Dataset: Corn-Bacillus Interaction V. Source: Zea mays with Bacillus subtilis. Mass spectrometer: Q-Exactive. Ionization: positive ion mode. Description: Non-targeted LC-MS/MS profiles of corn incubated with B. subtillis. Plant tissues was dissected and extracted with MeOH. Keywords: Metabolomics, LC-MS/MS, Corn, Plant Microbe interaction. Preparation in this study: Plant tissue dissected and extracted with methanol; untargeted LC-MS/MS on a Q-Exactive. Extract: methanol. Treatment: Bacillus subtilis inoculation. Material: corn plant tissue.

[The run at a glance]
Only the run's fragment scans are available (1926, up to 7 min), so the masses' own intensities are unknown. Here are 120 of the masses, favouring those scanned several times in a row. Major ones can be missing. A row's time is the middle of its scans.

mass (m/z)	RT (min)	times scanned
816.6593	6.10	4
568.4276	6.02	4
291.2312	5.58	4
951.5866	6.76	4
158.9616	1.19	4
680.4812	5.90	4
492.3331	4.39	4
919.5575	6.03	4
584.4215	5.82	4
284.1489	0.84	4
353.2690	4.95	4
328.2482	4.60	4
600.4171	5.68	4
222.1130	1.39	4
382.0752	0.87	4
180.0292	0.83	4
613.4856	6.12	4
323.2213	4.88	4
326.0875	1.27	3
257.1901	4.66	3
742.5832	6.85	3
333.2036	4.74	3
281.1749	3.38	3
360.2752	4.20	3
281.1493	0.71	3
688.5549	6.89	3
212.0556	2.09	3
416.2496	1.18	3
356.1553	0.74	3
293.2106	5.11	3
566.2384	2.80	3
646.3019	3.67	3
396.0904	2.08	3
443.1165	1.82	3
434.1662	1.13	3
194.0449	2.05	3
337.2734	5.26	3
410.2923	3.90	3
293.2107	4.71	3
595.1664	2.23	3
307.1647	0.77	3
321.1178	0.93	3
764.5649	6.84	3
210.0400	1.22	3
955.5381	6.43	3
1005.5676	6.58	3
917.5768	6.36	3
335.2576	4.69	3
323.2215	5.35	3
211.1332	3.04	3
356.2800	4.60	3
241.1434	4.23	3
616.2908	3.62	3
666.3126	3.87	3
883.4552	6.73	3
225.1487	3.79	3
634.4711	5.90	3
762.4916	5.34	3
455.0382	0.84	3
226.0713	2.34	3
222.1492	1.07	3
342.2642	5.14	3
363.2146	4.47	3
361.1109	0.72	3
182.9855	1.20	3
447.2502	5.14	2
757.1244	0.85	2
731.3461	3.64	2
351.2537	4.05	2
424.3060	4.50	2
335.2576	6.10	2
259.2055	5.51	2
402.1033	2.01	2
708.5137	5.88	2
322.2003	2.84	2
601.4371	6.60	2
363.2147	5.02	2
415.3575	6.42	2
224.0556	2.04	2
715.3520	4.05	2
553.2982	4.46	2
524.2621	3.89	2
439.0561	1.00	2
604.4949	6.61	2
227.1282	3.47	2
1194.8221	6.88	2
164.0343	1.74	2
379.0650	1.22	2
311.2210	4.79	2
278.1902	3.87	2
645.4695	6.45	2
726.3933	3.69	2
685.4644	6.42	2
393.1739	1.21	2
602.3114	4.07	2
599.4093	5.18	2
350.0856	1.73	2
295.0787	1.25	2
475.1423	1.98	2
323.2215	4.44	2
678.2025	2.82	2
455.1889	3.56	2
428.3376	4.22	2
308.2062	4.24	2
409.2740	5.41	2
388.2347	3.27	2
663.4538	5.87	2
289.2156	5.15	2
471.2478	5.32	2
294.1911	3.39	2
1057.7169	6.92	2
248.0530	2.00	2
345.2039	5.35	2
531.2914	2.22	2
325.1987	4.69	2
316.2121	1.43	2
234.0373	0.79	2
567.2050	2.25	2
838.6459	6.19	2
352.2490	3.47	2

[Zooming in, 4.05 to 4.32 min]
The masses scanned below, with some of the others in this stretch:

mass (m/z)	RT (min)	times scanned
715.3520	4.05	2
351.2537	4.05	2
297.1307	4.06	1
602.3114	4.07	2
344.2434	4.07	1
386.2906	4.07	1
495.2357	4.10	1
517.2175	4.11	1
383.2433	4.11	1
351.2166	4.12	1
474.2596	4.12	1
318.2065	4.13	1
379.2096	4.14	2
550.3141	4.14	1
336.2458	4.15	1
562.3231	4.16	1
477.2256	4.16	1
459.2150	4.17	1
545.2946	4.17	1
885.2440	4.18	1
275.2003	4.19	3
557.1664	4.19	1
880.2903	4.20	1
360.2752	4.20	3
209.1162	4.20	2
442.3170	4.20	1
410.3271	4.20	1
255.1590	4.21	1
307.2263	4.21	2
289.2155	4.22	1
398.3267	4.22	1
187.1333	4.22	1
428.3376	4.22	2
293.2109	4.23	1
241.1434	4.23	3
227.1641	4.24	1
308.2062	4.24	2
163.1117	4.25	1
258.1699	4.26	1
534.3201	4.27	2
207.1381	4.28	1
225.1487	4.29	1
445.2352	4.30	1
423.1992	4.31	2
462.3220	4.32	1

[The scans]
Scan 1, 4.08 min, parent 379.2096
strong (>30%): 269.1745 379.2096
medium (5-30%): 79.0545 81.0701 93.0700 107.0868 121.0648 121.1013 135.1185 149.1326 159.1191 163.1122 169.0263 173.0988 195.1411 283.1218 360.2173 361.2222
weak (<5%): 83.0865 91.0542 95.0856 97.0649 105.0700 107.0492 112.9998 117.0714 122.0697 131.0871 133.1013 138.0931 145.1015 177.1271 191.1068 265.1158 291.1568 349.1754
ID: By mass alone: 163.1122 C11H15O+, 149.1326 C11H17+, 145.1015 C11H13+, 105.0700 C8H9+, 95.0856 C7H11+, 93.0700 C7H9+, 91.0542 C7H7+, 83.0865 C6H11+, 81.0701 C6H9+, 79.0545 C6H7+.

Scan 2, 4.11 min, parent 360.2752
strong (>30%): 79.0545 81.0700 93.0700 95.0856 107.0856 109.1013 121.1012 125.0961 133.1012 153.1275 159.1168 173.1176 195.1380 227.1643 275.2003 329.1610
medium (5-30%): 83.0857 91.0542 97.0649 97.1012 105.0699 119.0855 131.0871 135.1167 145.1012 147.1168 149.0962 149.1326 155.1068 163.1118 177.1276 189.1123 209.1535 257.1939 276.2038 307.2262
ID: Ion C19H38NO5+, likely [M+NH4]+ of C19H34O5; structure open.
Fragment ions: 307.2262 C19H31O3+ | 275.2003 C18H27O2+ | 227.1643 C13H23O3+ | 195.1380 C12H19O2+ | 189.1123 C9H17O4+ | 177.1276 C12H17O+ | 173.1176 C9H17O3+ | 163.1118 C11H15O+ | 159.1168 C12H15+ | 155.1068 C9H15O2+ | 153.1275 C10H17O+ | 149.1326 C11H17+ | 149.0962 C10H13O+ | 147.1168 C11H15+ | 145.1012 C11H13+ | 135.1167 C10H15+ | 125.0961 C8H13O+ | 119.0855 C9H11+ | 109.1013 C8H13+ | 107.0856 C8H11+ | 105.0699 C8H9+ | 97.1012 C7H13+ | 97.0649 C6H9O+ | 95.0856 C7H11+ | 93.0700 C7H9+ | 91.0542 C7H7+ | 83.0857 C6H11+ | 81.0700 C6H9+ | 79.0545 C6H7+

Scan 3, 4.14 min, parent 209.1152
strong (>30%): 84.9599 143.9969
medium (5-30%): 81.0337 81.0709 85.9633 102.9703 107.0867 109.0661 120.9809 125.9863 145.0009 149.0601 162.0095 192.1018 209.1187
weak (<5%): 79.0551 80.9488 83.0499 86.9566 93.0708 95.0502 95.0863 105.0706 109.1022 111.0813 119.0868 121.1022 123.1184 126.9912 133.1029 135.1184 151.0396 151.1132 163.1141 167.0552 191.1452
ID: Ion formula C10H18NaO3+; adduct and structure open. Another ion of the same compound would help confirm this. Much of the strong signal is not assigned to this ion.

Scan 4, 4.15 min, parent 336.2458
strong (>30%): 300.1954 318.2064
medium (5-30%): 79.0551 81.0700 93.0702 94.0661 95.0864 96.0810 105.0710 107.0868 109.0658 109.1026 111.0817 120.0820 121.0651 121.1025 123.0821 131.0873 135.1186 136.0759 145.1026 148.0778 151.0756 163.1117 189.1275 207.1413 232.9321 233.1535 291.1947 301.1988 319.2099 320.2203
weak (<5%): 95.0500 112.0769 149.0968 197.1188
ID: By mass alone: 136.0759 C8H10NO+, 121.0651 C8H9O+, 96.0810 C6H10N+, 95.0864 C7H11+, 93.0702 C7H9+, 81.0700 C6H9+, 79.0551 C6H7+. Possible markers: 136.0759 (tyrosine immonium).

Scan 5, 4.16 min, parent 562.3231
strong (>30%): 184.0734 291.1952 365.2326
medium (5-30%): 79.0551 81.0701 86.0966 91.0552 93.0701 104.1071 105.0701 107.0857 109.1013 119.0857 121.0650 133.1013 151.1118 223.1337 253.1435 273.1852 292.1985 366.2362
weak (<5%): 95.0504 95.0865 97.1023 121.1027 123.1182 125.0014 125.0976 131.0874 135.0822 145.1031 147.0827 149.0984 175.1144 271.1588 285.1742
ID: By mass alone: 121.0650 C8H9O+, 119.0857 C9H11+, 109.1013 C8H13+, 107.0857 C8H11+, 105.0701 C8H9+, 104.1071 C5H14NO+, 93.0701 C7H9+, 91.0552 C7H7+, 86.0966 C5H12N+, 81.0701 C6H9+, 79.0551 C6H7+. Possible markers: 104.1071 (choline).

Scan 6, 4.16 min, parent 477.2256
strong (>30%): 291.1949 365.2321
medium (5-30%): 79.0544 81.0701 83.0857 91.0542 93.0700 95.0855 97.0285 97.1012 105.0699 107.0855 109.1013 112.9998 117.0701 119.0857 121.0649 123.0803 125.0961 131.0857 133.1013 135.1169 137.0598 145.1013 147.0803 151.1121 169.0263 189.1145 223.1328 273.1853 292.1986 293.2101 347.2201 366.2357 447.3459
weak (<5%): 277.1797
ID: Ion formula probably C24H33N2O8+. This spectrum alone may not be enough to confirm it.
Fragment ions: 365.2321 C21H33O5+ | 347.2201 C21H31O4+ | 293.2101 C18H29O3+ | 291.1949 C18H27O3+ | 277.1797 C17H25O3+ | 273.1853 C18H25O2+ | 223.1328 C13H19O3+ | 151.1121 C10H15O+ | 147.0803 C10H11O+ | 145.1013 C11H13+ | 137.0598 C8H9O2+ | 135.1169 C10H15+ | 131.0857 C10H11+ | 125.0961 C8H13O+ | 123.0803 C8H11O+ | 121.0649 C8H9O+ | 119.0857 C9H11+ | 117.0701 C9H9+ | 109.1013 C8H13+ | 107.0855 C8H11+ | 105.0699 C8H9+ | 97.1012 C7H13+ | 97.0285 C5H5O2+ | 95.0855 C7H11+ | 93.0700 C7H9+ | 91.0542 C7H7+ | 83.0857 C6H11+ | 81.0701 C6H9+ | 79.0544 C6H7+

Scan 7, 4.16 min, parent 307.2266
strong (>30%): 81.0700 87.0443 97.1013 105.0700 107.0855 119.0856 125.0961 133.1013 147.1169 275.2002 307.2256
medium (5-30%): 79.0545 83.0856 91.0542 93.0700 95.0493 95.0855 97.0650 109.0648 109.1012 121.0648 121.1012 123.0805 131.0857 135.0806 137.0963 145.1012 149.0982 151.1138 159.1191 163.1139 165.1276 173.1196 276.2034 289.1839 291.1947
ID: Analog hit: FA 18:2;O3 | [M+H-2H2O]+ | delta +14.0157 | +CH2. That gives C19H31O3+. The link is tentative.
Fragment ions: 307.2256 C19H31O3+ precursor | 275.2002 C18H27O2+ | 165.1276 C11H17O+ | 147.1169 C11H15+ | 145.1012 C11H13+ | 137.0963 C9H13O+ | 135.0806 C9H11O+ | 131.0857 C10H11+ | 125.0961 C8H13O+ | 123.0805 C8H11O+ | 121.0648 C8H9O+ | 119.0856 C9H11+ | 109.1012 C8H13+ | 109.0648 C7H9O+ | 107.0855 C8H11+ | 105.0700 C8H9+ | 97.1013 C7H13+ | 97.0650 C6H9O+ | 95.0855 C7H11+ | 95.0493 C6H7O+ | 93.0700 C7H9+ | 91.0542 C7H7+ | 83.0856 C6H11+ | 81.0700 C6H9+ | 79.0545 C6H7+

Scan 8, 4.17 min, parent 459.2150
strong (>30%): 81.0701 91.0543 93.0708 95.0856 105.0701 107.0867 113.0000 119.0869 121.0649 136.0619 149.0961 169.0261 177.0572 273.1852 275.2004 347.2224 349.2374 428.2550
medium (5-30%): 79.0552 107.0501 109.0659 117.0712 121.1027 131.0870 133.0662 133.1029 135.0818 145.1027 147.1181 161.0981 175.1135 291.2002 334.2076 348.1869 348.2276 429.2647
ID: By mass alone: 107.0501 C7H7O+, 105.0701 C8H9+, 95.0856 C7H11+, 93.0708 C7H9+, 91.0543 C7H7+, 81.0701 C6H9+, 79.0552 C6H7+. Possible markers: 91.0543 (benzyl or tropylium).

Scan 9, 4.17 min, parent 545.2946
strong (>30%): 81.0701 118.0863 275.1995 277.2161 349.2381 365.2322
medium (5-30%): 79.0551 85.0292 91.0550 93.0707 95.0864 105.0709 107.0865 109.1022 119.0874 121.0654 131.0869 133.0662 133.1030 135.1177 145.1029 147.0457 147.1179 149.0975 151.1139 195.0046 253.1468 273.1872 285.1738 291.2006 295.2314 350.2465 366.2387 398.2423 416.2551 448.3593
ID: Ion formula probably C27H45O11+. A better scan would help confirm this.
Fragment ions: 416.2551 C25H36O5+• | 365.2322 C21H33O5+ | 349.2381 C21H33O4+ | 277.2161 C18H29O2+ | 275.1995 C18H27O2+ | 135.1177 C10H15+ | 121.0654 C8H9O+ | 109.1022 C8H13+ | 107.0865 C8H11+ | 105.0709 C8H9+ | 95.0864 C7H11+ | 93.0707 C7H9+ | 91.0550 C7H7+ | 85.0292 C4H5O2+ | 81.0701 C6H9+ | 79.0551 C6H7+

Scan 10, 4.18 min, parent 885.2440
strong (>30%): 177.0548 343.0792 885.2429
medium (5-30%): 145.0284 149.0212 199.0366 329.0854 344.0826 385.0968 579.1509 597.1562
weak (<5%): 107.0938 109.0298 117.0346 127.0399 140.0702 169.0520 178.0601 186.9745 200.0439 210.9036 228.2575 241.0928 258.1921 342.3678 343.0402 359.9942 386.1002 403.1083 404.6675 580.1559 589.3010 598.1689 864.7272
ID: Tentatively COc1cc(C=CC(=O)OCC2OC(COC(C)=O)(OC3OC(COC(C)=O)C(O)C(OC(C)=O)C3OC(C)=O)C(OC(=O)C=Cc3ccc(O)c(OC)c3)C2O)ccc1O or a related isomer (C40H46O21, [M+Na]+).
Fragment ions: 885.2429 C40H46NaO21+ precursor | 597.1562 C28H30NaO13+ | 343.0792 C16H16NaO7+ | 199.0366 C10H8NaO3+ | 177.0548 C10H9O3+ | 149.0212 C6H6NaO3+ | 145.0284 C9H5O2+

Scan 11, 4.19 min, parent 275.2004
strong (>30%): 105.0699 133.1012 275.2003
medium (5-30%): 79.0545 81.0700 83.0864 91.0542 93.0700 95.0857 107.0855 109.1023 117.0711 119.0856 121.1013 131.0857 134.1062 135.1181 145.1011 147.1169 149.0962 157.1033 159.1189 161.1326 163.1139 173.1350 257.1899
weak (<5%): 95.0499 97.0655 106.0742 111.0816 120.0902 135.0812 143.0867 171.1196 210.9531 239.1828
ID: Ion formula C18H27O2+; adduct and structure open. Likely class: Fatty Acyls.
Fragment ions: 275.2003 C18H27O2+ precursor | 257.1899 C18H25O+ | 161.1326 C12H17+ | 149.0962 C10H13O+ | 147.1169 C11H15+ | 145.1011 C11H13+ | 135.0812 C9H11O+ | 131.0857 C10H11+ | 119.0856 C9H11+ | 107.0855 C8H11+ | 105.0699 C8H9+ | 97.0655 C6H9O+ | 95.0857 C7H11+ | 95.0499 C6H7O+ | 93.0700 C7H9+ | 91.0542 C7H7+ | 83.0864 C6H11+ | 81.0700 C6H9+ | 79.0545 C6H7+

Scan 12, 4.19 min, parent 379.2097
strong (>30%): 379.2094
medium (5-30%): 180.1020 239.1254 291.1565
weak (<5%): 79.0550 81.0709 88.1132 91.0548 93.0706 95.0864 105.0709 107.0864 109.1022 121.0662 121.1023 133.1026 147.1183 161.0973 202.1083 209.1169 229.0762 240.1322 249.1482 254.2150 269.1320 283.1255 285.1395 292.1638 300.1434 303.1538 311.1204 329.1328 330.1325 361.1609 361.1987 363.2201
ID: Precursor loses H2O to 361.1987. By mass alone: 109.1022 C8H13+, 107.0864 C8H11+, 95.0864 C7H11+, 93.0706 C7H9+, 91.0548 C7H7+, 79.0550 C6H7+.

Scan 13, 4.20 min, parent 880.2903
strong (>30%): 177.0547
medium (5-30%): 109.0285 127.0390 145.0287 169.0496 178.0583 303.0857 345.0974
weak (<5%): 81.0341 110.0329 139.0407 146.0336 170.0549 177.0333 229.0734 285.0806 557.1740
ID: Elutes with scan 10, and together they fit one molecule, C40H46O21, as [M+Na]+ there and [M+NH4]+ here. Tentatively COc1cc(C=CC(=O)OCC2OC(COC(C)=O)(OC3OC(COC(C)=O)C(O)C(OC(C)=O)C3OC(C)=O)C(OC(=O)C=Cc3ccc(O)c(OC)c3)C2O)ccc1O or a related isomer (C40H46O21, [M+NH4]+). Likely class: Carboxylic acids and derivatives.
Fragment ions: 345.0974 C18H17O7+ | 303.0857 C16H15O6+ | 177.0547 C10H9O3+ | 169.0496 C8H9O4+ | 145.0287 C9H5O2+ | 127.0390 C6H7O3+ | 109.0285 C6H5O2+

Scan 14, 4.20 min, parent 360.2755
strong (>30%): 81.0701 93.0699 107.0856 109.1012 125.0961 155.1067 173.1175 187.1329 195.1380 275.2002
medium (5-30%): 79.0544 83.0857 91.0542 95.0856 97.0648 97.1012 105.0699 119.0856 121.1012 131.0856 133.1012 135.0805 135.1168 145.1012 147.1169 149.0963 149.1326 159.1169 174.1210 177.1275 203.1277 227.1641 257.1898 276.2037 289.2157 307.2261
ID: Ion C19H38NO5+, likely [M+NH4]+ of C19H34O5; structure open.
Fragment ions: 307.2261 C19H31O3+ | 289.2157 C19H29O2+ | 275.2002 C18H27O2+ | 257.1898 C18H25O+ | 227.1641 C13H23O3+ | 203.1277 C10H19O4+ | 195.1380 C12H19O2+ | 187.1329 C10H19O3+ | 177.1275 C12H17O+ | 173.1175 C9H17O3+ | 159.1169 C12H15+ | 155.1067 C9H15O2+ | 149.1326 C11H17+ | 149.0963 C10H13O+ | 147.1169 C11H15+ | 145.1012 C11H13+ | 135.1168 C10H15+ | 135.0805 C9H11O+ | 131.0856 C10H11+ | 125.0961 C8H13O+ | 119.0856 C9H11+ | 109.1012 C8H13+ | 107.0856 C8H11+ | 105.0699 C8H9+ | 97.1012 C7H13+ | 97.0648 C6H9O+ | 95.0856 C7H11+ | 93.0699 C7H9+ | 91.0542 C7H7+ | 83.0857 C6H11+ | 81.0701 C6H9+ | 79.0544 C6H7+

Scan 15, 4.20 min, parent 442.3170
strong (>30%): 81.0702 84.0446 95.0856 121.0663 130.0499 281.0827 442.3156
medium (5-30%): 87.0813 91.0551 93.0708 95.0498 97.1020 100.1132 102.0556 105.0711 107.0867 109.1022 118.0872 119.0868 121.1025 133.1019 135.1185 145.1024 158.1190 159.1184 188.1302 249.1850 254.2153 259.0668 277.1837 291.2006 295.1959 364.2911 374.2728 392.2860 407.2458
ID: Ion formula probably C24H44NO6+.

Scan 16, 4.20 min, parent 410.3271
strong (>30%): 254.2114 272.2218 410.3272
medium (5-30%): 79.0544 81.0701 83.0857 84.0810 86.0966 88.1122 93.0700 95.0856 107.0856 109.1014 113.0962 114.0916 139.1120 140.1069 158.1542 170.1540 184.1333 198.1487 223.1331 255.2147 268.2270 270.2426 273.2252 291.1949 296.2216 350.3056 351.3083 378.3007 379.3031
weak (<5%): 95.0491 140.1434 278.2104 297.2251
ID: Ion formula probably C24H44NO4+. A better scan would help confirm this.
Fragment ions: 410.3272 C24H44NO4+ precursor | 378.3007 C23H40NO3+ | 350.3056 C22H40NO2+ | 296.2216 C17H30NO3+ | 278.2104 C17H28NO2+ | 272.2218 C15H30NO3+ | 270.2426 C16H32NO2+ | 268.2270 C16H30NO2+ | 254.2114 C15H28NO2+ | 223.1331 C13H19O3+ | 198.1487 C11H20NO2+ | 184.1333 C10H18NO2+ | 170.1540 C10H20NO+ | 158.1542 C9H20NO+ | 140.1434 C9H18N+ | 140.1069 C8H14NO+ | 139.1120 C9H15O+ | 114.0916 C6H12NO+ | 113.0962 C7H13O+ | 109.1014 C8H13+ | 107.0856 C8H11+ | 95.0856 C7H11+ | 95.0491 C6H7O+ | 93.0700 C7H9+ | 88.1122 C5H14N+ | 86.0966 C5H12N+ | 84.0810 C5H10N+ | 83.0857 C6H11+ | 81.0701 C6H9+ | 79.0544 C6H7+

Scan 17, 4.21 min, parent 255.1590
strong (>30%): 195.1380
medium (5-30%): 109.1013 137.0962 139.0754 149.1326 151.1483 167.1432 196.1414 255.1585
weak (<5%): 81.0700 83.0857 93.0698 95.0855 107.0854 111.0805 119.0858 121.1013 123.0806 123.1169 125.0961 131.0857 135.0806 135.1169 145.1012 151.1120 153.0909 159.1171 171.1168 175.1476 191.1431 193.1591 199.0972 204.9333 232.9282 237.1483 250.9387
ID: Ion C14H23O4+, likely [M+H]+ of C14H22O4; structure open.
Fragment ions: 255.1585 C14H23O4+ precursor | 195.1380 C12H19O2+ | 167.1432 C11H19O+ | 151.1483 C11H19+ | 149.1326 C11H17+ | 139.0754 C8H11O2+ | 137.0962 C9H13O+ | 125.0961 C8H13O+ | 109.1013 C8H13+ | 95.0855 C7H11+

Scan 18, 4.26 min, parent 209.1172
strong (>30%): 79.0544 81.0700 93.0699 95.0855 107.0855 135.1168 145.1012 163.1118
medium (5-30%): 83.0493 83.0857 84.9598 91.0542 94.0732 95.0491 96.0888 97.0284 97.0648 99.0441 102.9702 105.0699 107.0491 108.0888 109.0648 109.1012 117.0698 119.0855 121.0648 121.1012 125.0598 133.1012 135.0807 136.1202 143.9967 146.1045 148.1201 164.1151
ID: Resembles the [M+H]+ spectrum of Dihydroactinidiolide (CC1(C)CCCC2(C)OC(=O)C=C12, m/z 181.1223); the precursor differs by +CO. Formula C12H16O3, [M+H]+. The scaffold is a hypothesis.
Fragment ions: 163.1118 C11H15O+ | 145.1012 C11H13+ | 135.1168 C10H15+ | 135.0807 C9H11O+ | 125.0598 C7H9O2+ | 121.0648 C8H9O+ | 119.0855 C9H11+ | 117.0698 C9H9+ | 109.1012 C8H13+ | 109.0648 C7H9O+ | 107.0855 C8H11+ | 107.0491 C7H7O+ | 105.0699 C8H9+ | 97.0648 C6H9O+ | 97.0284 C5H5O2+ | 95.0855 C7H11+ | 95.0491 C6H7O+ | 93.0699 C7H9+ | 91.0542 C7H7+ | 83.0493 C5H7O+ | 81.0700 C6H9+ | 79.0544 C6H7+

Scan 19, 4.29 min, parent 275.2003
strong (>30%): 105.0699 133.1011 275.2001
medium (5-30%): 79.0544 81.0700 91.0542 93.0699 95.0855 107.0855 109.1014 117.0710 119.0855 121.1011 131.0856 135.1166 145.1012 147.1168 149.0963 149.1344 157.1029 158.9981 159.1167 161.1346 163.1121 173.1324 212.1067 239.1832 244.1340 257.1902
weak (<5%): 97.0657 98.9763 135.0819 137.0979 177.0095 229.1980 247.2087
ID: Ion formula C18H27O2+; adduct and structure open. Likely class: Fatty Acyls.
Fragment ions: 275.2001 C18H27O2+ precursor | 257.1902 C18H25O+ | 173.1324 C13H17+ | 163.1121 C11H15O+ | 159.1167 C12H15+ | 149.0963 C10H13O+ | 147.1168 C11H15+ | 145.1012 C11H13+ | 135.1166 C10H15+ | 131.0856 C10H11+ | 119.0855 C9H11+ | 109.1014 C8H13+ | 107.0855 C8H11+ | 105.0699 C8H9+ | 97.0657 C6H9O+ | 95.0855 C7H11+ | 93.0699 C7H9+ | 91.0542 C7H7+ | 81.0700 C6H9+ | 79.0544 C6H7+

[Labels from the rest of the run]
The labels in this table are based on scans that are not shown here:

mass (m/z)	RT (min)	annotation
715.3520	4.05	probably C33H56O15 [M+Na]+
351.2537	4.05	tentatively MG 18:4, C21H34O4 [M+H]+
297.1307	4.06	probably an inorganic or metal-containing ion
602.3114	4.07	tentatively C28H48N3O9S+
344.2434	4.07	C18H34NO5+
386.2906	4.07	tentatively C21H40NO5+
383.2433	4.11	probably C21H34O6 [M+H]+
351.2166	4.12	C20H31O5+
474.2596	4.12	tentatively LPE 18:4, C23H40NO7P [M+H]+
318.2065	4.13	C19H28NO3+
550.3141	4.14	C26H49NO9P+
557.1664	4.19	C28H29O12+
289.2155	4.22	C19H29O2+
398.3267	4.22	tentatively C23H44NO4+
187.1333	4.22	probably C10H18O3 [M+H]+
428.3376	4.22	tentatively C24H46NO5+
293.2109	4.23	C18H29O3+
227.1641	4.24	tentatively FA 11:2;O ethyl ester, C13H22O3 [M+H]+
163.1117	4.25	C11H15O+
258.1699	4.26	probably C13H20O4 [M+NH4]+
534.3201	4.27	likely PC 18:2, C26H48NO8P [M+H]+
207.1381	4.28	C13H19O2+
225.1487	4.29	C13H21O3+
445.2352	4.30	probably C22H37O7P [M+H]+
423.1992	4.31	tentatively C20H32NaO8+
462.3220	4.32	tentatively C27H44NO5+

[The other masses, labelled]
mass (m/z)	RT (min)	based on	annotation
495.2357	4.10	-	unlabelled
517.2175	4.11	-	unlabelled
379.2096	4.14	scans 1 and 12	unlabelled
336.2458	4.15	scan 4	unlabelled
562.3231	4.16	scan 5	unlabelled
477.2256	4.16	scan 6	tentatively C24H33N2O8+
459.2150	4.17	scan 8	unlabelled
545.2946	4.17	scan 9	tentatively C27H45O11+
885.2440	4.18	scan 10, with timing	probably [M+Na]+ of the molecule that gives 880.2903 (C40H46O21)
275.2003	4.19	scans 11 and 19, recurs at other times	C18H27O2+ (perhaps background, or a peak's tail)
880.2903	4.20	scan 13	tentatively COc1cc(C=CC(=O)OCC2OC(COC(C)=O)(OC3OC(COC(C)=O)C(O)C(OC(C)=O)C3OC(C)=O)C(OC(=O)C=Cc3ccc(O)c(OC)c3)C2O)ccc1O or an isomer, C40H46O21 [M+NH4]+
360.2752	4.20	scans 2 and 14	probably C19H34O5 [M+NH4]+
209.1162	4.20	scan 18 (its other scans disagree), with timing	probably C12H16O3 [M+H]+, though it may just be [M+Na]+ of the molecule that gives 187.1333 (C10H18O3)
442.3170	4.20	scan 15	tentatively C24H44NO6+
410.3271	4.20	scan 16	tentatively C24H44NO4+
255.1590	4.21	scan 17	probably C14H22O4 [M+H]+
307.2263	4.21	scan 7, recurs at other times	C19H31O3+ (perhaps background, or a peak's tail)
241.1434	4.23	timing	probably [M+H]+ of the molecule that gives 258.1699 (C13H20O4)
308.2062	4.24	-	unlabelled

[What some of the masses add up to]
- At 4.20 min, 2 masses probably come from one molecule, tentatively COc1cc(C=CC(=O)OCC2OC(COC(C)=O)(OC3OC(COC(C)=O)C(O)C(OC(C)=O)C3OC(C)=O)C(OC(=O)C=Cc3ccc(O)c(OC)c3)C2O)ccc1O or an isomer (C40H46O21): 880.2903 [M+NH4]+ and 885.2440 [M+Na]+.
- At 4.26 min, 2 masses probably come from one molecule, C13H20O4: 258.1699 [M+NH4]+ and 241.1434 [M+H]+.